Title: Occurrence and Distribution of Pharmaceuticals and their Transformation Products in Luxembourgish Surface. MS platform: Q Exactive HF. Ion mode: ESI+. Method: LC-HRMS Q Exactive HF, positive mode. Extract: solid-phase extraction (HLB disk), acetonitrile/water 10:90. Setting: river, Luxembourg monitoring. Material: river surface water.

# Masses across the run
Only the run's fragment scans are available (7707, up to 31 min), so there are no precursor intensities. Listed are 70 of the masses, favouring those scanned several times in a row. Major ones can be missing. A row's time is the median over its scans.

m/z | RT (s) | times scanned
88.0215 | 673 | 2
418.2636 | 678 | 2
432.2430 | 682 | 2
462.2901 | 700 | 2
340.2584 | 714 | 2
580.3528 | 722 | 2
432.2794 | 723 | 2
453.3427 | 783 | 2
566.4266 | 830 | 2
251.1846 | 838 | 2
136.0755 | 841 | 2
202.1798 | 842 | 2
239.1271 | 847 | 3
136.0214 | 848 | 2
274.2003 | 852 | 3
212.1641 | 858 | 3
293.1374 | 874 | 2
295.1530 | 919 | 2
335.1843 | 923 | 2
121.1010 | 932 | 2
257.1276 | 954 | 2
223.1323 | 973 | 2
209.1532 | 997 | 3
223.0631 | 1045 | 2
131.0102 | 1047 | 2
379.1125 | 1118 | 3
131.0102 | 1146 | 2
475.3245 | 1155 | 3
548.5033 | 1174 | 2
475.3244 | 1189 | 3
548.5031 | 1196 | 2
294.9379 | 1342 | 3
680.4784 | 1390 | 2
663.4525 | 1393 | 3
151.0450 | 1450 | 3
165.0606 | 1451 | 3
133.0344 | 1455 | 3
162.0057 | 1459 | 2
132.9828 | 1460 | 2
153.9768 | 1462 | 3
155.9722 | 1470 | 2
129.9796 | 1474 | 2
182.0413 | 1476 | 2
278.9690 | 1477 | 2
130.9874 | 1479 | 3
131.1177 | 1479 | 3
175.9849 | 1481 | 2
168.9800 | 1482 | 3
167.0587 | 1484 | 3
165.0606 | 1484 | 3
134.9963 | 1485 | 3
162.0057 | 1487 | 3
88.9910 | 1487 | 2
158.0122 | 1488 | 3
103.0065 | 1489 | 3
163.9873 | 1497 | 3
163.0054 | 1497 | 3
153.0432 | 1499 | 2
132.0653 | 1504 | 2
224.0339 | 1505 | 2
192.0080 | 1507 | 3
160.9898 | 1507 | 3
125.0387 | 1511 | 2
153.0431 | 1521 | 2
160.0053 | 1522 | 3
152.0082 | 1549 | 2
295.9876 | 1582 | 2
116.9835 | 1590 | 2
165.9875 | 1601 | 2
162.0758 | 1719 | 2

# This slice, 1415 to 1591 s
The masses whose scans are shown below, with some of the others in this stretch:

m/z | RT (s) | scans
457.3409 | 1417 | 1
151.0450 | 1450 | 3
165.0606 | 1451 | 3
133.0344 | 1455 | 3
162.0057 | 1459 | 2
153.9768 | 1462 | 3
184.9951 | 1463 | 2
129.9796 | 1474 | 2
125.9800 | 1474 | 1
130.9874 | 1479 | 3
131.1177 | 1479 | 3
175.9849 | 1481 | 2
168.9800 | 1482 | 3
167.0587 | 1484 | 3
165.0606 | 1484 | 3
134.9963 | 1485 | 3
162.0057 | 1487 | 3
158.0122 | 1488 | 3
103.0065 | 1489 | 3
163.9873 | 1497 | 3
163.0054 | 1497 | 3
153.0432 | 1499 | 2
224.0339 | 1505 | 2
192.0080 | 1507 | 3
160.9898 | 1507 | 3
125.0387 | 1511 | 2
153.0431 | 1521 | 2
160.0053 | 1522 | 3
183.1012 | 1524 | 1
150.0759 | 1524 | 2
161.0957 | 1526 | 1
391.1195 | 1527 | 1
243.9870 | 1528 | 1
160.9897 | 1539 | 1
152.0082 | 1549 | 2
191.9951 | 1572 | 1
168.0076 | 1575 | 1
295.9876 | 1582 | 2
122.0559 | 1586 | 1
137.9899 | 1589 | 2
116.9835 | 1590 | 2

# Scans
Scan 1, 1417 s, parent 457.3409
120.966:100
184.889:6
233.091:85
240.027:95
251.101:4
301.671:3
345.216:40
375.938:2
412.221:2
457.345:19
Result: Likely Tris(2-ethylhexyl)phosphate, CCCCC(CC)COP(=O)(OCC(CC)CCCC)OCC(CC)CCCC (C24H51O4P, [M+Na]+). Much of the strong signal is not assigned to this ion.

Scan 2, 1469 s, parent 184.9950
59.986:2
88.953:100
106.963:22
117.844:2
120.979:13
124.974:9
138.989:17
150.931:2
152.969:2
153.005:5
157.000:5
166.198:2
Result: Reads as inorganic or metal-containing ion. Estimated probability 0.80.

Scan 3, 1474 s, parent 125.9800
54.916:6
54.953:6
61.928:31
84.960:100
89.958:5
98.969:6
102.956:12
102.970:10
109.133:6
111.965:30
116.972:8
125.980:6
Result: Reads as inorganic or metal-containing ion. Estimated probability 0.80.

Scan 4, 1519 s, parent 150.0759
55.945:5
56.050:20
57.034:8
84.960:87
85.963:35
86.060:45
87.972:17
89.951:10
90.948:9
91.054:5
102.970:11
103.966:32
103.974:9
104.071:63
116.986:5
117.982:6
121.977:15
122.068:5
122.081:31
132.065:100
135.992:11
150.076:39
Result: Ion C5H12NO4+, likely [M+H]+ of C5H11NO4; structure open. Estimated probability 0.89.
Peaks: 150.076 = C5H12NO4+ precursor | 132.065 = C5H10NO3+ (loss of H2O) | 122.081 = C4H12NO3+ (loss of CO) | 104.071 = C4H10NO2+ (loss of CH2O2) | 86.060 = C4H8NO+ (loss of CH2O2 + H2O) | 57.034 = C3H5O+ (loss of C2H7NO3) | 56.050 = C3H6N+ (loss of C2H6O4)
Possible structures for C5H11NO4 [M+H]+ (probability): 2-[[(2R)-1,1-dihydroxypropan-2-yl]amino]acetic acid, CC(NCC(=O)O)C(O)O: 0.11 | N-[1,3-dihydroxy-2-(hydroxymethyl)propan-2-yl]formamide, O=CNC(CO)(CO)CO: 0.04 | other: 0.85

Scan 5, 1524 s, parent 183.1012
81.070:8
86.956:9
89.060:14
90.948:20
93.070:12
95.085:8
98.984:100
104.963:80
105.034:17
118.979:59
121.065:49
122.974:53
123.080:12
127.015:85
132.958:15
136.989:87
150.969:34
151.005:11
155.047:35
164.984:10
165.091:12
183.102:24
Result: Ion formula C10H15O3+; adduct and structure open. A better scan would help confirm this. Much of the strong signal is not assigned to this ion.

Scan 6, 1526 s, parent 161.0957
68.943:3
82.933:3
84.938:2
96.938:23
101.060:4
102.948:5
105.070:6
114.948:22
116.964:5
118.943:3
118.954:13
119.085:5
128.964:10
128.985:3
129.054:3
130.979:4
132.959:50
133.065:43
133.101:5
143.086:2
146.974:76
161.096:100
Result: Ion formula C11H13O+; adduct and structure open. Much of the strong signal is not assigned to this ion.

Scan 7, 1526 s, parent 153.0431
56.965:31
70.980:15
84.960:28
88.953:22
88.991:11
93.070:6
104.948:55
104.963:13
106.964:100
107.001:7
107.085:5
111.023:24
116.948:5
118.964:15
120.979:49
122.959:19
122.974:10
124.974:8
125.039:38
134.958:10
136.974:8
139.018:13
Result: Not annotated.

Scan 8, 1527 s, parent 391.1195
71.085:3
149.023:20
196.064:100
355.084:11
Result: The ion at 196.064 would be the monomer if this is a proton-bound dimer. Ranked ion formulas (unconfirmed): C14H24N4O5PS+, score 0.25.

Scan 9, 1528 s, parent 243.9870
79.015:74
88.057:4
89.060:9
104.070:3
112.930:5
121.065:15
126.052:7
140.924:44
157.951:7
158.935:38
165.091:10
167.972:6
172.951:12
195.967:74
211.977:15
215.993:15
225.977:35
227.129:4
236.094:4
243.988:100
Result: Neutral losses: H2O to 225.977, CO to 215.993.

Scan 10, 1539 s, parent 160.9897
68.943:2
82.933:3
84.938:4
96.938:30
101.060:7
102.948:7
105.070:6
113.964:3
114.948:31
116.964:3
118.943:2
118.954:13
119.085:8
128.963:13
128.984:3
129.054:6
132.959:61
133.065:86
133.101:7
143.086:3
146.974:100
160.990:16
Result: Reads as inorganic or metal-containing ion. Estimated probability 0.80.

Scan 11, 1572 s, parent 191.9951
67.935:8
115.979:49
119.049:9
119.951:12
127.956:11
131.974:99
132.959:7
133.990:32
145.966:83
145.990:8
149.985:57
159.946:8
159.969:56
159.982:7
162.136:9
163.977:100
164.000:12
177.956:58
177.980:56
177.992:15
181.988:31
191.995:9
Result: Reads as inorganic or metal-containing ion. Estimated probability 0.80.

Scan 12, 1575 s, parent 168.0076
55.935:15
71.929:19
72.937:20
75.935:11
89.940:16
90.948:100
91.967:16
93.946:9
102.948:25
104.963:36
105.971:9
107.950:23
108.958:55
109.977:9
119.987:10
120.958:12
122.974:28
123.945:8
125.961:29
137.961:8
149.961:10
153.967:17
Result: Reads as inorganic or metal-containing ion. Estimated probability 0.80.

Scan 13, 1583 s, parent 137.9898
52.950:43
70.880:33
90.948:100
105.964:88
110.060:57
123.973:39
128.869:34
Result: Reads as inorganic or metal-containing ion. Estimated probability 0.65.

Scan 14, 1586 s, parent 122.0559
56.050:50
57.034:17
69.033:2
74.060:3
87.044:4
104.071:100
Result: Small ions: 57.034 C3H5O+, 56.050 C3H6N+.

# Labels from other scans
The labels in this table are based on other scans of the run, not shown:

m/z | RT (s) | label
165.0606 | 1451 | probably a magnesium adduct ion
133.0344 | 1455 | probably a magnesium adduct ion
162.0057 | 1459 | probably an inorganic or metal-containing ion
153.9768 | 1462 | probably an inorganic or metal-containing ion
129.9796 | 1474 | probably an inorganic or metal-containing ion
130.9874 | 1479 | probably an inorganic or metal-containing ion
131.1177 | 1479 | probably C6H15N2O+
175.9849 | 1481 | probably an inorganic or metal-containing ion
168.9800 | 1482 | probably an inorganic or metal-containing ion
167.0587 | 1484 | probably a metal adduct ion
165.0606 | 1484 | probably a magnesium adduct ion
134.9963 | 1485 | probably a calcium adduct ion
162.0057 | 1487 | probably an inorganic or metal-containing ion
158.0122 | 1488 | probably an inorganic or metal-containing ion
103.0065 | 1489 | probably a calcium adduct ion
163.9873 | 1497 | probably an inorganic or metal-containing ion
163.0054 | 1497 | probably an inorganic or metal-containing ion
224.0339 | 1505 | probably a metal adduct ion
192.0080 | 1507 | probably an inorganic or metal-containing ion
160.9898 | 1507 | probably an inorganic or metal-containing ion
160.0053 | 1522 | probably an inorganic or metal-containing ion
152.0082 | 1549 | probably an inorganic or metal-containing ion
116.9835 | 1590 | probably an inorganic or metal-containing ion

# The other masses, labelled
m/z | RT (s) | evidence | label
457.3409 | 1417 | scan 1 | likely Tris(2-ethylhexyl)phosphate, C24H51O4P [M+Na]+ (the spectrum may be mixed), usually a lab contaminant
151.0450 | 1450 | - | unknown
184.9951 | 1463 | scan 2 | probably an inorganic or metal-containing ion
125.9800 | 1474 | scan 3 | probably an inorganic or metal-containing ion
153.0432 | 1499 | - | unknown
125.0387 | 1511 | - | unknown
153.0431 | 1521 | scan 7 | unknown
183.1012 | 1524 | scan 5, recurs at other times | probably C10H15O3+ (the spectrum may be mixed) (perhaps background, or a peak's tail)
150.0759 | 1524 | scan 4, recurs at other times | probably C5H11NO4 [M+H]+ (perhaps background, or a peak's tail)
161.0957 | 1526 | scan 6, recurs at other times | probably C11H13O+ (the spectrum may be mixed) (perhaps background, or a peak's tail)
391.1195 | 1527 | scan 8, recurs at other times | unknown (perhaps background, or a peak's tail)
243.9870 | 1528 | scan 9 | unknown
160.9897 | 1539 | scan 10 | probably an inorganic or metal-containing ion
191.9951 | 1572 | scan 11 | probably an inorganic or metal-containing ion
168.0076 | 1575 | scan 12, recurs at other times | probably an inorganic or metal-containing ion (perhaps background, or a peak's tail)
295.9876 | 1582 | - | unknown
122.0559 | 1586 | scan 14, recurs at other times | unknown (perhaps background, or a peak's tail)
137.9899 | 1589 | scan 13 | probably an inorganic or metal-containing ion